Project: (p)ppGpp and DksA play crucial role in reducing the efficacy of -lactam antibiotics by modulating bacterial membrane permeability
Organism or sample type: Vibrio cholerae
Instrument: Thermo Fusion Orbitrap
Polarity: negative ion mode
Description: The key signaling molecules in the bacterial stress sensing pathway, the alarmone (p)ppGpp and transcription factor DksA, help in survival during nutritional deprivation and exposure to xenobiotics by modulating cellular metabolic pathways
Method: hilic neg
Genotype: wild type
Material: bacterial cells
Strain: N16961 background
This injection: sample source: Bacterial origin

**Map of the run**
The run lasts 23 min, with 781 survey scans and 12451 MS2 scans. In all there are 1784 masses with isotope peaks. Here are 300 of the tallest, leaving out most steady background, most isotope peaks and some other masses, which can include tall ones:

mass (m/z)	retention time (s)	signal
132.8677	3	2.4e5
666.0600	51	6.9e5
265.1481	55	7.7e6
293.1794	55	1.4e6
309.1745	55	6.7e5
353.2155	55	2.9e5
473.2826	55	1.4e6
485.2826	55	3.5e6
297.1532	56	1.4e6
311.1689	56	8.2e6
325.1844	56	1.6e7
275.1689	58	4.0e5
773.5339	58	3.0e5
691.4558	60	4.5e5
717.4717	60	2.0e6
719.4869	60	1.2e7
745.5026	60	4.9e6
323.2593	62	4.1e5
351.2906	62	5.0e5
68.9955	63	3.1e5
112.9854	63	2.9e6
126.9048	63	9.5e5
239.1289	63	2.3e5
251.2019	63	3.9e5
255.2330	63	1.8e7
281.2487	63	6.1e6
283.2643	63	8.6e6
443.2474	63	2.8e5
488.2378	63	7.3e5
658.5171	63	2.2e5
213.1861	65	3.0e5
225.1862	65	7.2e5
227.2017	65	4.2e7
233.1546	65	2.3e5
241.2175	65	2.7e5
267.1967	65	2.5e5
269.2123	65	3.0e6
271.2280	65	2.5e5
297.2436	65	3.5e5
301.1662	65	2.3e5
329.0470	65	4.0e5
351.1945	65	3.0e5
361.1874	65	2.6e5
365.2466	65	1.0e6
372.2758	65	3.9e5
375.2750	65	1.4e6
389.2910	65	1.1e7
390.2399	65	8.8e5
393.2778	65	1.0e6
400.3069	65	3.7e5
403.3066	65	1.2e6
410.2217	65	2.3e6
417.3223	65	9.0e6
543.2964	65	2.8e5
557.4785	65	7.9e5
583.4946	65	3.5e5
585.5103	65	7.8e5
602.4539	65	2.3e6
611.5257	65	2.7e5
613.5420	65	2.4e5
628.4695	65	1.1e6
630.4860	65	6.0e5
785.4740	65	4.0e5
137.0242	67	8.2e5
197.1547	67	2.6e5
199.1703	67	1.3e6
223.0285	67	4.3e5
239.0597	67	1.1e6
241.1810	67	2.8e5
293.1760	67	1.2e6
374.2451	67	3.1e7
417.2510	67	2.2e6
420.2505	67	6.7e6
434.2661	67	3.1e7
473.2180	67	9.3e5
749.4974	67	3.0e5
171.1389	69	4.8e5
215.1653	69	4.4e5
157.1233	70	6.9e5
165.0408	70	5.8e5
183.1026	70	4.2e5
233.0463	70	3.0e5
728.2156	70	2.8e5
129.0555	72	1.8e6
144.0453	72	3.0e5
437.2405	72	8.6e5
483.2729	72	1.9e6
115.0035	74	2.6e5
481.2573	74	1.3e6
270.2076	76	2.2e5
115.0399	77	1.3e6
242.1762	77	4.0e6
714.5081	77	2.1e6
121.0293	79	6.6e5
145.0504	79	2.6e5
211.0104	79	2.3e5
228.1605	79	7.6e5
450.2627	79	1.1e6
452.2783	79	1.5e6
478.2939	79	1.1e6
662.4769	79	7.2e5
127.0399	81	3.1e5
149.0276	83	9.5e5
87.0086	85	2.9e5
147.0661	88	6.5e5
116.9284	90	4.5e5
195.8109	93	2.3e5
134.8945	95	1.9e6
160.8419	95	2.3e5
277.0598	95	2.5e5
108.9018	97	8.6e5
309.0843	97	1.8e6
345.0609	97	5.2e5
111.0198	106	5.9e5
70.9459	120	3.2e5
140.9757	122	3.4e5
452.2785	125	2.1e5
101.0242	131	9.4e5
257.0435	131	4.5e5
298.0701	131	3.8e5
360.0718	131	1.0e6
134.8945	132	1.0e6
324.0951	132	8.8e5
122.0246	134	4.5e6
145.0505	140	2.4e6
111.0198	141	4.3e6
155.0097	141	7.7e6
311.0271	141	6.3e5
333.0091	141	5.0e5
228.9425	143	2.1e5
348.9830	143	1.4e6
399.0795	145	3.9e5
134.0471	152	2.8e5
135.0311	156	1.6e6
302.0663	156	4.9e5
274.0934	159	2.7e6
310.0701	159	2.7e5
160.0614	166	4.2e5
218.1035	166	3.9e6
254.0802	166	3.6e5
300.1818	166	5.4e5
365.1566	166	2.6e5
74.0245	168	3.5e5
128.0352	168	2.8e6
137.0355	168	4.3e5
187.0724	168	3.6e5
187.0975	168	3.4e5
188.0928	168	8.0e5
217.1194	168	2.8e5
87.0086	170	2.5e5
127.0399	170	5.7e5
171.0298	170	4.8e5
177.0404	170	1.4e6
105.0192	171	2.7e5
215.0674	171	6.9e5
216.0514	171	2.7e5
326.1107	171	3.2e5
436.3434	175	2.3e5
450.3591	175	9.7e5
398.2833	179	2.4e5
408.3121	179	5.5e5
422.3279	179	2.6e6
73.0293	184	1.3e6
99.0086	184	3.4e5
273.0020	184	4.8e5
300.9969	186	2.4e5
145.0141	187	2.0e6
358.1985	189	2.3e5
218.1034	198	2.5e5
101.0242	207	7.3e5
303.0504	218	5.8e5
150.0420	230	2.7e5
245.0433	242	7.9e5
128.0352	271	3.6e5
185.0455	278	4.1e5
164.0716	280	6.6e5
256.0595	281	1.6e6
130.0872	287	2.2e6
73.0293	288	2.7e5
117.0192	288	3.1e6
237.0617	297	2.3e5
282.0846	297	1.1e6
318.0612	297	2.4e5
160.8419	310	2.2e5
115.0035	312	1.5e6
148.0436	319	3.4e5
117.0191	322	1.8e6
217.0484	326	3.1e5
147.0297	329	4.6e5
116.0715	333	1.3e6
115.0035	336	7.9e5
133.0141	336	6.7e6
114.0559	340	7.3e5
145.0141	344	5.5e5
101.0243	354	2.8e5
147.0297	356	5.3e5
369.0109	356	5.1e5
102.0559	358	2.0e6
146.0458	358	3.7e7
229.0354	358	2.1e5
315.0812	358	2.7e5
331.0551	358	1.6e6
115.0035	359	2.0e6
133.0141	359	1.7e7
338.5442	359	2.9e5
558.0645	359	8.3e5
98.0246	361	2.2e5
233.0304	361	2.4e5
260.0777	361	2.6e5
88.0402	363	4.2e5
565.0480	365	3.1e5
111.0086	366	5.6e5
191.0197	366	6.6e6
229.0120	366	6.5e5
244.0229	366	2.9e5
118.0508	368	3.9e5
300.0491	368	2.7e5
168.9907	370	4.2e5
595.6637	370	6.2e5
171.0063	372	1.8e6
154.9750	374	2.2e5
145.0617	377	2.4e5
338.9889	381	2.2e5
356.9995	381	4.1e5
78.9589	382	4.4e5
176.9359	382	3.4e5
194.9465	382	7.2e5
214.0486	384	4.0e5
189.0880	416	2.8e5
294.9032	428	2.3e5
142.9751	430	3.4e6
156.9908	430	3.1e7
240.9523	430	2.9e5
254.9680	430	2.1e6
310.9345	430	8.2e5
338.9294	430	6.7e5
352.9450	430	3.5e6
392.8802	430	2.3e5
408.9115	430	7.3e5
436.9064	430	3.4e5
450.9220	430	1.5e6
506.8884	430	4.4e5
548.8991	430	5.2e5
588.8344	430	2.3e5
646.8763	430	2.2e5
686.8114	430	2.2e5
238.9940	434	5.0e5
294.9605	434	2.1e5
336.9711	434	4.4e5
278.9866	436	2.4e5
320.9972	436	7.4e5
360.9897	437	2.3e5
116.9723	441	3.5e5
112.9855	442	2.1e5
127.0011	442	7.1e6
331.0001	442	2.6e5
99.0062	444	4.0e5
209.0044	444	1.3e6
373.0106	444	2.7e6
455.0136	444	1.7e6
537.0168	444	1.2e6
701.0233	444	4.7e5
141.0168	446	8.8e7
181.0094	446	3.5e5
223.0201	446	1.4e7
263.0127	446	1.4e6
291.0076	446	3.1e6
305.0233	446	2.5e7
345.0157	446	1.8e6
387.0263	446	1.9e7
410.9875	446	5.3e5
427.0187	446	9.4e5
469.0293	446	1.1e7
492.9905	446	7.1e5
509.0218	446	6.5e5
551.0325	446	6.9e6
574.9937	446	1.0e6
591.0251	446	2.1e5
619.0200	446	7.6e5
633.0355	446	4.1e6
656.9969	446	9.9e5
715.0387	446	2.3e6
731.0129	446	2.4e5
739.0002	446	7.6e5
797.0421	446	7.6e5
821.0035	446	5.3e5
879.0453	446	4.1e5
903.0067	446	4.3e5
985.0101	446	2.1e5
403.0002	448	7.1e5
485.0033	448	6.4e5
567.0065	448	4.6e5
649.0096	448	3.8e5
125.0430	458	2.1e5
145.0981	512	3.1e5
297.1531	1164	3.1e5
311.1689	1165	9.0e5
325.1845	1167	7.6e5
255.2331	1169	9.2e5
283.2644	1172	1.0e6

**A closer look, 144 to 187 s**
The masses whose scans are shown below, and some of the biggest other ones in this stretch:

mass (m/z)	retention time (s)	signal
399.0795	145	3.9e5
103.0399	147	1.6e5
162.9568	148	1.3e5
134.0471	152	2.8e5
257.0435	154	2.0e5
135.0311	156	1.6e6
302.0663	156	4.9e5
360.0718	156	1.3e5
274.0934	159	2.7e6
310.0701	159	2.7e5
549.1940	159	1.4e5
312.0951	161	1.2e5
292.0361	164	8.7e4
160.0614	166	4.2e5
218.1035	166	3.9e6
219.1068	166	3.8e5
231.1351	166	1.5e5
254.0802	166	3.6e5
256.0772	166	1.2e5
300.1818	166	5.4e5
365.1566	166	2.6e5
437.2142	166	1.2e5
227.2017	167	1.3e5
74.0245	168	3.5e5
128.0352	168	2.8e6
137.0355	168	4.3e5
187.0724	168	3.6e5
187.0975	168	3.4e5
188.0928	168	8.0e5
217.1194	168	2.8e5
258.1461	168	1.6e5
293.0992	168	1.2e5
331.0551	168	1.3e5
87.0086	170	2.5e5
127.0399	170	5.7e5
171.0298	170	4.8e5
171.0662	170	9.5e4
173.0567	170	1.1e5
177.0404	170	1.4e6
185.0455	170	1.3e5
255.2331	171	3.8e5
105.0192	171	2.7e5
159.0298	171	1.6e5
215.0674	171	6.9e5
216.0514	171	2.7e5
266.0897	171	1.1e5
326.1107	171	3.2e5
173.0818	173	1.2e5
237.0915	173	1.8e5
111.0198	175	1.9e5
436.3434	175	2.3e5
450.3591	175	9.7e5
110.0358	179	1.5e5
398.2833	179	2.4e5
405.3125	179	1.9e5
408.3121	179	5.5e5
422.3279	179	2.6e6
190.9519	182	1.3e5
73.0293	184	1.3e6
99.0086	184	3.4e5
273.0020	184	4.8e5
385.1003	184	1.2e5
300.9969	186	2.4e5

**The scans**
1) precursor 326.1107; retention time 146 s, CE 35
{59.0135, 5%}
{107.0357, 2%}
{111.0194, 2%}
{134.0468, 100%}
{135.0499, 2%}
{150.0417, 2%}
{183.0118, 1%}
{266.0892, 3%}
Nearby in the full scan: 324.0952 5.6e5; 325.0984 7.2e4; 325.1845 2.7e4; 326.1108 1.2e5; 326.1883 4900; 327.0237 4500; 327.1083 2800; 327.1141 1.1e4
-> Likely Adenosine, Nc1ncnc2c1ncn2C1OC(CO)C(O)C1O (C10H13N5O4, [M+CH3COO]-). Estimated probability 0.72. Likely class: Purine nucleosides.
Candidates for C10H13N5O4 [M+CH3COO]-, with the chance of each: 72% Adenosine, Nc1ncnc2c1ncn2C1OC(CO)C(O)C1O | 28% something else

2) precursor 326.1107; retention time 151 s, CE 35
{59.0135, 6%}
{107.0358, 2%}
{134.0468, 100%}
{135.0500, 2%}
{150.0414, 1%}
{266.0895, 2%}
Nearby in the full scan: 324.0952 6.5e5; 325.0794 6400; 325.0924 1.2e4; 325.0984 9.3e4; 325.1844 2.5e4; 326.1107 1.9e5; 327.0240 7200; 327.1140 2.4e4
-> Likely Adenosine, Nc1ncnc2c1ncn2C1OC(CO)C(O)C1O (C10H13N5O4, [M+CH3COO]-). Estimated probability 0.72. Likely class: Purine nucleosides.
Candidates for C10H13N5O4 [M+CH3COO]-, with the chance of each: 72% Adenosine, Nc1ncnc2c1ncn2C1OC(CO)C(O)C1O | 28% something else

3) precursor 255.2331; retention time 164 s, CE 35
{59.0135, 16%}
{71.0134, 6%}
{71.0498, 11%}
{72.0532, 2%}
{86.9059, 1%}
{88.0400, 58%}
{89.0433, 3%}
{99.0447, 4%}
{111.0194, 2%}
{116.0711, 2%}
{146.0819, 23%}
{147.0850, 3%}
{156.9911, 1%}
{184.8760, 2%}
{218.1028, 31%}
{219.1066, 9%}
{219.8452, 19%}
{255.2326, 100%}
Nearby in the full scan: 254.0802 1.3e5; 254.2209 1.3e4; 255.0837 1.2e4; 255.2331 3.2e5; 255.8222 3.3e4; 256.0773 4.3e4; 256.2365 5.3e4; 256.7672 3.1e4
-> Ion C16H31O2-, likely [M-H]- of C16H32O2; structure open. Much of the strong signal is not assigned to this ion.

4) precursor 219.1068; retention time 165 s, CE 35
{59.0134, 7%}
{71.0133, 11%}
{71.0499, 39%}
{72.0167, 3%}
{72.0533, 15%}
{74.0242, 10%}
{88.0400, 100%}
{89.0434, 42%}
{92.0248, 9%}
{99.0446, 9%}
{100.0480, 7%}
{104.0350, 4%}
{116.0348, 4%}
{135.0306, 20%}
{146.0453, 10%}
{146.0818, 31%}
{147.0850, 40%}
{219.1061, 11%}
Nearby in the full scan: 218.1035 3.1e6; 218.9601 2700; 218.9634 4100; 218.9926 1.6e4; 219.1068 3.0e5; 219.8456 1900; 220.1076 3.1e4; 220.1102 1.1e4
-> Tentatively pantothenic acid, CC(C)(CO)C(O)C(=O)NCCC(=O)O (C9H17NO5, [M-H]-). What was isolated is the M+1 isotope of that ion. Estimated probability 0.52.

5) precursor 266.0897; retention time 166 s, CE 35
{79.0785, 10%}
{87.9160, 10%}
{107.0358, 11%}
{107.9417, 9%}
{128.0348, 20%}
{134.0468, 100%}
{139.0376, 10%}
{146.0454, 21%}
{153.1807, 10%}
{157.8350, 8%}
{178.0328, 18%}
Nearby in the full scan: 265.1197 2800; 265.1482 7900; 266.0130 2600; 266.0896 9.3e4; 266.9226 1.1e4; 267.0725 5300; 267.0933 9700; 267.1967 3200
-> This mass peaks at the same time as that of scan 1, and together they fit one molecule, C10H13N5O4, as [M+CH3COO]- there and [M-H]- here. Mass differences fit C5H8O4 to 134.0468. Fragments: 146.0454 C5H8NO4-, 134.0468 C5H4N5-. [M-H]- of C10H13N5O4; a weak lead is Adenosine, Nc1ncnc2c1ncn2C1OC(CO)C(O)C1O or something close to it. Estimated probability 0.65.
Candidates for C10H13N5O4 [M-H]-, with the chance of each: 31% Adenosine, Nc1ncnc2c1ncn2C1OC(CO)C(O)C1O | 5% 2-(hydroxymethyl)-5-(2-imino-1H-purin-9-yl)oxolane-3,4-diol, N=c1nc2c(c[nH]1)ncn2C1OC(CO)C(O)C1O | 4% Nc1ncnc2c1cnn2C1OC(CO)C(O)C1O | 60% something else

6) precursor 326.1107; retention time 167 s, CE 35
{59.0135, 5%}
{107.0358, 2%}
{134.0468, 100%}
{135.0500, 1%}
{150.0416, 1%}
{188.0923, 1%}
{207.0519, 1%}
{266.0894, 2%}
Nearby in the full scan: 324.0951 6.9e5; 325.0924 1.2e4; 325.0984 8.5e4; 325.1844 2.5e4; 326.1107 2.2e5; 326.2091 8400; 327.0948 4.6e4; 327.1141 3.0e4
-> Fragments: 134.0468 C5H4N5-, 59.0135 C2H3O2-. Likely Adenosine, Nc1ncnc2c1ncn2C1OC(CO)C(O)C1O (C10H13N5O4, [M+CH3COO]-). Estimated probability 0.72. Likely class: Purine nucleosides.
Candidates for C10H13N5O4 [M+CH3COO]-, with the chance of each: 72% Adenosine, Nc1ncnc2c1ncn2C1OC(CO)C(O)C1O | 28% something else

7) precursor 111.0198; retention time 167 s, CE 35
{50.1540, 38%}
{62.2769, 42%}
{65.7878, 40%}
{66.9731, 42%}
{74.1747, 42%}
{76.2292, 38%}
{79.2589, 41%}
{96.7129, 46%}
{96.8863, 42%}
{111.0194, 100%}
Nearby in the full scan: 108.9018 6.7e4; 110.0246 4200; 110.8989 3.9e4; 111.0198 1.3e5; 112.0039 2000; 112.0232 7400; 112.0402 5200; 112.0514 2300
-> The ion is C4H3N2O2-. This scan alone may not settle the call. Much of the strong signal is not assigned to this ion.

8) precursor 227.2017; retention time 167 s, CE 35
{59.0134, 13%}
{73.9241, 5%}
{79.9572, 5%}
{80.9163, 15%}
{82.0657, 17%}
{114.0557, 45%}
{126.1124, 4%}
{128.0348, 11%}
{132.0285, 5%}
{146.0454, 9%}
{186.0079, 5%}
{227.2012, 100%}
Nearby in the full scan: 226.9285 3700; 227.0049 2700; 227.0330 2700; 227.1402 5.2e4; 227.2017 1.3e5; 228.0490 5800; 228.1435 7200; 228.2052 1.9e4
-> Ion C14H27O2-, likely [M-H]- of C14H28O2; structure open.

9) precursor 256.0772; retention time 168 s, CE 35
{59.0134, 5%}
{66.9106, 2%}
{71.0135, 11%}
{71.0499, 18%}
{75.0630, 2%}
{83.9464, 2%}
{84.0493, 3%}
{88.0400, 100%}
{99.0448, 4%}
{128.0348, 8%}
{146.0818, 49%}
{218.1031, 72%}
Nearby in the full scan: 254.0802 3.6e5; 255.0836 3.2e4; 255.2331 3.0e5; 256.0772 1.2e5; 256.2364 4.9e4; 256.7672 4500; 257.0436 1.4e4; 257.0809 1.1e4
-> Likely pantothenic acid, CC(C)(CO)C(O)C(=O)NCCC(=O)O (C9H17NO5, [M+Cl]-). Estimated probability 0.88. Likely class: Organooxygen compounds. What was isolated is the M+2 isotope of that ion.

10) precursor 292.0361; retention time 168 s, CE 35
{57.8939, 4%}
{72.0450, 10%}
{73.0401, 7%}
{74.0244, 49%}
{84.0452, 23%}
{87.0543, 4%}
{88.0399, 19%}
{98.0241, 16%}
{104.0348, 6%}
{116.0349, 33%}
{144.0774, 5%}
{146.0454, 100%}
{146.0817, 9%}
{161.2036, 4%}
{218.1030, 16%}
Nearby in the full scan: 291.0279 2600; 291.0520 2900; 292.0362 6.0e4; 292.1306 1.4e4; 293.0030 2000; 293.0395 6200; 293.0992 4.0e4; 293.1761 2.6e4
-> Ion formula probably C7H16ClNO7P-. This ion alone may not settle the call. Estimated probability 0.50.

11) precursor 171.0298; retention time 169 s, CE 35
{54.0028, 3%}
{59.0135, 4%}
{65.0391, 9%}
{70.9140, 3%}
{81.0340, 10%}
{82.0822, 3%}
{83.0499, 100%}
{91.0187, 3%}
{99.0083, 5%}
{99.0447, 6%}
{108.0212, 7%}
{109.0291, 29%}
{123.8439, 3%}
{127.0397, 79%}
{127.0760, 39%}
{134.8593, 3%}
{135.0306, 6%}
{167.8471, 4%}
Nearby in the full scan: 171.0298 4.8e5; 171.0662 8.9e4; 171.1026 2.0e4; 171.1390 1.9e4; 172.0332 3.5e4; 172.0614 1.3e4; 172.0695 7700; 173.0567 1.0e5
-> Assigned product ions: 127.0397 C6H7O3-, 109.0291 C6H5O2-, 83.0499 C5H7O-, 81.0340 C5H5O-. Ion C7H7O5-, likely [M-H]- of C7H8O5; structure open. Estimated probability 0.95.
Candidates for C7H8O5 [M-H]-, with the chance of each: 13% 2-oxohept-4-enedioate, O=C(O)CC=CCC(=O)C(=O)O | 9% 2-methylidene-3-oxohexanedioic acid, C=C(C(=O)O)C(=O)CCC(=O)O | 78% something else

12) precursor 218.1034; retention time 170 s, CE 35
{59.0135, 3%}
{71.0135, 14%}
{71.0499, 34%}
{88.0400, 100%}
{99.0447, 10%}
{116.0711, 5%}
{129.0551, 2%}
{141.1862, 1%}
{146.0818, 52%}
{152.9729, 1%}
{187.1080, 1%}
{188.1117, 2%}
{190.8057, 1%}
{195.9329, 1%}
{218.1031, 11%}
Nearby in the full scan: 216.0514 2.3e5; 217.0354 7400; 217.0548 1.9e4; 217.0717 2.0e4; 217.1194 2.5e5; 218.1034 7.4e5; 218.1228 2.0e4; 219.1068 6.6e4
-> Fragment formulas: 146.0818 C6H12NO3-, 116.0711 C5H10NO2-, 99.0447 C5H7O2-, 88.0400 C3H6NO2-, 71.0499 C4H7O-, 71.0135 C3H3O2-. [M-H]- of pantothenic acid (C9H17NO5); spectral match. CC(C)(CO)C(O)C(=O)NCCC(=O)O. Belongs to Organooxygen compounds.

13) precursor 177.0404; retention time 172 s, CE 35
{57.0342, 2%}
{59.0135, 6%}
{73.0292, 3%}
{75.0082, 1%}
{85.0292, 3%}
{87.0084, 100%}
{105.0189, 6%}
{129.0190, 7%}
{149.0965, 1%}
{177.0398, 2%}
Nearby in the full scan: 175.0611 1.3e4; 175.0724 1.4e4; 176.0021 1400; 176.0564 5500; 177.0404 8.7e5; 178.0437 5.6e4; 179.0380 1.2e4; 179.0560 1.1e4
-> [M-H]- of 2-keto-3-deoxy-d-gluconic acid (C6H10O6); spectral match. O=C(O)C(=O)CC(O)C(O)CO. Class: Keto acids and derivatives.

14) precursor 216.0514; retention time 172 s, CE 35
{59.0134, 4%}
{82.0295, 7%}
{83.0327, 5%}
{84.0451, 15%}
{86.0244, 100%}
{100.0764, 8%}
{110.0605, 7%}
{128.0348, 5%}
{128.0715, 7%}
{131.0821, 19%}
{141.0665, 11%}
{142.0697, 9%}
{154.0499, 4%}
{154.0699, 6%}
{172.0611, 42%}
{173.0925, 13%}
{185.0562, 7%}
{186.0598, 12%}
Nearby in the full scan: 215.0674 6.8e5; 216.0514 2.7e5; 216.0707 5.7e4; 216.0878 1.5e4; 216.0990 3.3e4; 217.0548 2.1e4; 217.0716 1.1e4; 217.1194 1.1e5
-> Ion C8H10NO6-, likely [M-H]- of C8H11NO6; structure open. Estimated probability 0.95. Likely class: Carboxylic acids and derivatives.
Candidates for C8H11NO6 [M-H]-, with the chance of each: 34% 2-(2-oxopropanoylamino)pentanedioic acid, CC(=O)C(=O)NC(CCC(=O)O)C(=O)O | 13% O=C(O)CCCNC(=O)C(=O)CC(=O)O (in silico) | 53% something else

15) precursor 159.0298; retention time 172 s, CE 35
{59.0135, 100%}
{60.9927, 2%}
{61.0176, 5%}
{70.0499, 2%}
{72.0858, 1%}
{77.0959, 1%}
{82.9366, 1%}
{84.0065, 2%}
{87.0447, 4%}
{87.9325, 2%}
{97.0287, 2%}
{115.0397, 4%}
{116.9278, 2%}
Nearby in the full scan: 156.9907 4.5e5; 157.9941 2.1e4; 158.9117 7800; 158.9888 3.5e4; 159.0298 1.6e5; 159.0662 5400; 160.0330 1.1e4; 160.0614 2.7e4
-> The ion is C6H7O5-. Estimated probability 1.00.

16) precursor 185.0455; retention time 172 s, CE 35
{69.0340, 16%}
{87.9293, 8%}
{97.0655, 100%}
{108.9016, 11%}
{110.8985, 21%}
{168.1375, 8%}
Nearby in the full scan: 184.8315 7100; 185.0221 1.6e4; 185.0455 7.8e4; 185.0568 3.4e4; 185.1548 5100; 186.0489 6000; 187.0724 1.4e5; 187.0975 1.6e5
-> Ion C8H9O5-, likely [M-H]- of C8H10O5; structure open. Estimated probability 0.74.

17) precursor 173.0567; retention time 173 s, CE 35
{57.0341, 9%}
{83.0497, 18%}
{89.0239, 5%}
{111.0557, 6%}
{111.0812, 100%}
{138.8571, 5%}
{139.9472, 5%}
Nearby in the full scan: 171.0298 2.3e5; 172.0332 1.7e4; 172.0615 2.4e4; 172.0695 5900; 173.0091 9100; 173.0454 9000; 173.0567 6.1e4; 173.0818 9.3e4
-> Formula: undetermined. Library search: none. The spectrum may be mixed.

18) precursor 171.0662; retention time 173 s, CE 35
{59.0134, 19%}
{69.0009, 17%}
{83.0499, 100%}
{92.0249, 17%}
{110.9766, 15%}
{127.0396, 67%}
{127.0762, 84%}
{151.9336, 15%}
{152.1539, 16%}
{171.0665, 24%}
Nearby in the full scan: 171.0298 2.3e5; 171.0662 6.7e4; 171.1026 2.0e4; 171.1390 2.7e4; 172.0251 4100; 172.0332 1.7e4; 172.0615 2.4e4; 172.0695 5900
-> Mass differences fit CO2 to 127.0762. Ion C8H11O4-, likely [M-H]- of C8H12O4; structure open. Estimated probability 0.89. The spectrum may be mixed.

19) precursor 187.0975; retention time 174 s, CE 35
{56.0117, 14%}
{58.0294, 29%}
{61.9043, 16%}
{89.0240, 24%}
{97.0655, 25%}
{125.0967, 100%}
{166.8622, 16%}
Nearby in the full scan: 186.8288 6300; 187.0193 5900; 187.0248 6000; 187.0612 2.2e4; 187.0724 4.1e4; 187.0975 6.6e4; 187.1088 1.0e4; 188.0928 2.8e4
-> Assigned product ions: 125.0967 C8H13O-, 97.0655 C6H9O-, 89.0240 C3H5O3-. The ion is C9H15O4-. Estimated probability 0.99.

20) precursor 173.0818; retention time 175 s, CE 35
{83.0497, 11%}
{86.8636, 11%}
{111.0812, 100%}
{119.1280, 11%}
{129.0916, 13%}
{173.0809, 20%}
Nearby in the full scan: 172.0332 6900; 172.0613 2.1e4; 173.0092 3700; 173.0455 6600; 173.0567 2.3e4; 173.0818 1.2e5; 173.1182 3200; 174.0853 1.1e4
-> Mass differences fit CO2 to 129.0916. Likely Suberic acid, O=C(O)CCCCCCC(=O)O (C8H14O4, [M-H]-). Estimated probability 0.80. Likely class: Fatty Acyls.
Candidates for C8H14O4 [M-H]-, with the chance of each: 80% Suberic acid, O=C(O)CCCCCCC(=O)O | 20% something else

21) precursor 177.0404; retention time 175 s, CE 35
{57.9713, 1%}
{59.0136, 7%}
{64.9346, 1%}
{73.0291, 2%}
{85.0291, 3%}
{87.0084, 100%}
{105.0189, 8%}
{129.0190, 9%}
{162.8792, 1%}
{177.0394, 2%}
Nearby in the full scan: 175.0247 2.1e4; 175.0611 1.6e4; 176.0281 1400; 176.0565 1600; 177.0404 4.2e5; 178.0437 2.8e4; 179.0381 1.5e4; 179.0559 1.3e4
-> Marker ions: 59.0136 acetate or sugar cross-ring ion. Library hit: 2-keto-3-deoxy-d-gluconic acid; C6H10O6; [M-H]-; O=C(O)C(=O)CC(O)C(O)CO. Compound class: Organic acids and derivatives / Keto acids and derivatives.

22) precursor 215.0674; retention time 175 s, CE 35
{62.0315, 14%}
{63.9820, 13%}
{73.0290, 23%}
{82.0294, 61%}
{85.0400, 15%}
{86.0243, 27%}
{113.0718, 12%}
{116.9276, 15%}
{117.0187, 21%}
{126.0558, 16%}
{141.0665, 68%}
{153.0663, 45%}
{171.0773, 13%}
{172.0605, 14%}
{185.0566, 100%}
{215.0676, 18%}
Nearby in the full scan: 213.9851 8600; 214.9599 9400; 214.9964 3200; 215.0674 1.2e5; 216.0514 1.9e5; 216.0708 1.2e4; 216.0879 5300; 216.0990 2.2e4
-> Assigned ions: 185.0566 C7H9N2O4-, 153.0663 C7H9N2O2-, 141.0665 C6H9N2O2-, 82.0294 C4H4NO-. Ion C8H11N2O5-, likely [M-H]- of C8H12N2O5; structure open. Estimated probability 0.76.
Candidates for C8H12N2O5 [M-H]-, with the chance of each: 18% O=C1CCC(C(=O)NC(CO)C(=O)O)N1 | 82% something else

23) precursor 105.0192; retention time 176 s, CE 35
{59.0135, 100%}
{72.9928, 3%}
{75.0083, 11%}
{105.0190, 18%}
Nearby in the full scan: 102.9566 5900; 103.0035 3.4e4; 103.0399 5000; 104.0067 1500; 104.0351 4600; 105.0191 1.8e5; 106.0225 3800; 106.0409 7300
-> The ion is C3H5O4-. Estimated probability 1.00.

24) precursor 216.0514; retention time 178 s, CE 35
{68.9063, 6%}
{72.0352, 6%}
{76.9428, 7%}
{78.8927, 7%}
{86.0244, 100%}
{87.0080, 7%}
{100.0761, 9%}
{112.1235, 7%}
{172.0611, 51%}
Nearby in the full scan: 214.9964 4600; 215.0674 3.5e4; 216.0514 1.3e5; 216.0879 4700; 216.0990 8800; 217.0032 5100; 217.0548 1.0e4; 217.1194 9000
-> Peaks explained: 172.0611 C7H10NO4-, 100.0761 C5H10NO-, 87.0080 C3H3O3-, 86.0244 C3H4NO2-. Ion C8H10NO6-, likely [M-H]- of C8H11NO6; structure open. Estimated probability 0.96. Likely class: Carboxylic acids and derivatives.
Candidates for C8H11NO6 [M-H]-, with the chance of each: 34% 2-(2-oxopropanoylamino)pentanedioic acid, CC(=O)C(=O)NC(CCC(=O)O)C(=O)O | 13% O=C(O)CCCNC(=O)C(=O)CC(=O)O (in silico) | 53% something else

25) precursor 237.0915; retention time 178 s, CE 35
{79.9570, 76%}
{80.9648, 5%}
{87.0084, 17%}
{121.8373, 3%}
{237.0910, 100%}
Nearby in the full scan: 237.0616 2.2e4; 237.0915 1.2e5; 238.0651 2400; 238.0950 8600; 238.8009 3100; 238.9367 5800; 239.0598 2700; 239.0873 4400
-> Ion C8H17N2O4S-, likely [M-H]- of C8H18N2O4S; structure open. Estimated probability 0.98.
Candidates for C8H18N2O4S [M-H]-, with the chance of each: 32% 4-(2-Hydroxyethyl)-1-piperazineethanesulfonic acid, O=S(=O)(O)CCN1CCN(CCO)CC1 | 68% something else

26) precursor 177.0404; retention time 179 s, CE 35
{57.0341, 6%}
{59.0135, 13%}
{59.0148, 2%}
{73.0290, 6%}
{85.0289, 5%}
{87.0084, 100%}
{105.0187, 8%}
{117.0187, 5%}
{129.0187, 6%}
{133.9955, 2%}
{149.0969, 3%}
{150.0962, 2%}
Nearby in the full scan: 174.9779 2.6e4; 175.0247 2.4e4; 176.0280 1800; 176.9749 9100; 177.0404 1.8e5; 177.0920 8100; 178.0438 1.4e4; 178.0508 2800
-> [M-H]- of 2-keto-3-deoxy-d-gluconic acid (C6H10O6); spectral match. O=C(O)C(=O)CC(O)C(O)CO. (Organic acids and derivatives > Keto acids and derivatives)

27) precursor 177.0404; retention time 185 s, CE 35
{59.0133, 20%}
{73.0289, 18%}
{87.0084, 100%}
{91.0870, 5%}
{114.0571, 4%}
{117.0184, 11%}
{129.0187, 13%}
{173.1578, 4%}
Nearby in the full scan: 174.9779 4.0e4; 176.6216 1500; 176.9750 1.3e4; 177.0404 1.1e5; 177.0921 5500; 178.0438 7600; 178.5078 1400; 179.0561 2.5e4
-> Fragment formulas: 129.0187 C5H5O4-, 87.0084 C3H3O3-, 73.0289 C3H5O2-, 59.0133 C2H3O2-. The ion is C6H9O6-. Estimated probability 1.00.

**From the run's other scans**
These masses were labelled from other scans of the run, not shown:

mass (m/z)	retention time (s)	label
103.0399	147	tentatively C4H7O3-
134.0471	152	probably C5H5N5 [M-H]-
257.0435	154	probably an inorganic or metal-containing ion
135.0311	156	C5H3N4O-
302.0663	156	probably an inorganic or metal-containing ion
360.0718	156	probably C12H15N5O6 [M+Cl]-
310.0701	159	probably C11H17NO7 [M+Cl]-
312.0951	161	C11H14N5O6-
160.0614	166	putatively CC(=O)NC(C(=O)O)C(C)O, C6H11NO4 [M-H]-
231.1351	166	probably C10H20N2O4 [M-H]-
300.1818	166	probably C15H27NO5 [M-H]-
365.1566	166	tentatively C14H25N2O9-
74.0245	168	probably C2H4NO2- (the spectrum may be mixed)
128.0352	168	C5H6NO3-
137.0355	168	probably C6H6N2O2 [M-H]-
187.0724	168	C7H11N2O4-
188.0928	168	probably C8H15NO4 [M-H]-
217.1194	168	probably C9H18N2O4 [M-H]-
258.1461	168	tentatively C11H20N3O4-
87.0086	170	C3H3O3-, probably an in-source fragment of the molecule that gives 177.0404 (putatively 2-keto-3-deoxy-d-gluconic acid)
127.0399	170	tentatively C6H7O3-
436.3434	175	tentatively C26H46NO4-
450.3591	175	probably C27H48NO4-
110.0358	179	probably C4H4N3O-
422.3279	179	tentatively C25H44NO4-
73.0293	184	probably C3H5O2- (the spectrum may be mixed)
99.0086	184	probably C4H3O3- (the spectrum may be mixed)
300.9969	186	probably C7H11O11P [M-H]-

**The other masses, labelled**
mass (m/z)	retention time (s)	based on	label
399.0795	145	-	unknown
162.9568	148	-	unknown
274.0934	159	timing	probably [M-H]- of the molecule that gives 310.0701 (C11H17NO7)
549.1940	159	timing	probably [2M-H]- of the molecule that gives 310.0701 (C11H17NO7)
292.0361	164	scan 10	tentatively C7H16ClNO7P-
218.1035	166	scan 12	putatively pantothenic acid, C9H17NO5 [M-H]-
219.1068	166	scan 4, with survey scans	probably an isotope peak of 218.1035
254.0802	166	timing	probably [M+Cl]- of the molecule that gives 218.1035 (putatively pantothenic acid)
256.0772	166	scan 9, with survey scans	probably an isotope peak of 254.0802
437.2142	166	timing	probably [2M-H]- of the molecule that gives 218.1035 (putatively pantothenic acid)
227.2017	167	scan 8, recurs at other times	probably C14H28O2 [M-H]- (perhaps background, or a peak's tail)
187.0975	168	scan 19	C9H15O4-
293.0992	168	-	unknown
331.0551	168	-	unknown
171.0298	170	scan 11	probably C7H8O5 [M-H]-
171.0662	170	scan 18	probably C8H12O4 [M-H]- (the spectrum may be mixed)
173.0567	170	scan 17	unknown
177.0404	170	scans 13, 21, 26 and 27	putatively 2-keto-3-deoxy-d-gluconic acid, C6H10O6 [M-H]-
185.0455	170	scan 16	probably C8H10O5 [M-H]-
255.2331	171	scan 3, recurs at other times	probably C16H32O2 [M-H]- (the spectrum may be mixed) (perhaps background, or a peak's tail)
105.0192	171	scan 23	C3H5O4-
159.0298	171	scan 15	C6H7O5-
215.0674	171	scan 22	probably C8H12N2O5 [M-H]-
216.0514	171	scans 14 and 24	probably C8H11NO6 [M-H]-
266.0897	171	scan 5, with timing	probably [M-H]- of the molecule that gives 326.1107 (likely Adenosine)
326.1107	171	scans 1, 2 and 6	likely Adenosine, C10H13N5O4 [M+CH3COO]-
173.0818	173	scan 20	likely Suberic acid, C8H14O4 [M-H]-
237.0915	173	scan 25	probably C8H18N2O4S [M-H]-
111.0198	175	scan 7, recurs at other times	probably C4H3N2O2- (the spectrum may be mixed) (perhaps background, or a peak's tail)
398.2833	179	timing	probably [M+Cl]- of the molecule that gives 422.3279 (tentatively C23H41NO2)
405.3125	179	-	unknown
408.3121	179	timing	probably [M+HCOO]- of the molecule that gives 422.3279 (tentatively C23H41NO2)
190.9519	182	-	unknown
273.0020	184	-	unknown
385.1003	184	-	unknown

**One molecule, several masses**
- At 159 s, 3 masses probably come from one molecule, C11H17NO7: 310.0701 [M+Cl]-, 274.0934 [M-H]- and 549.1940 [2M-H]-.
- At 166 s, 3 masses probably come from one molecule, putatively pantothenic acid (C9H17NO5): 218.1035 [M-H]-, 254.0802 [M+Cl]- and 437.2142 [2M-H]-.
- At 170 s, 2 masses probably come from one molecule, putatively 2-keto-3-deoxy-d-gluconic acid (C6H10O6): 177.0404 [M-H]- and 87.0086 fragment.
- At 171 s, 2 masses probably come from one molecule, likely Adenosine (C10H13N5O4): 326.1107 [M+CH3COO]- and 266.0897 [M-H]-.
- At 179 s, 3 masses probably come from one molecule, C23H41NO2: 422.3279 [M+CH3COO]-, 408.3121 [M+HCOO]- and 398.2833 [M+Cl]-.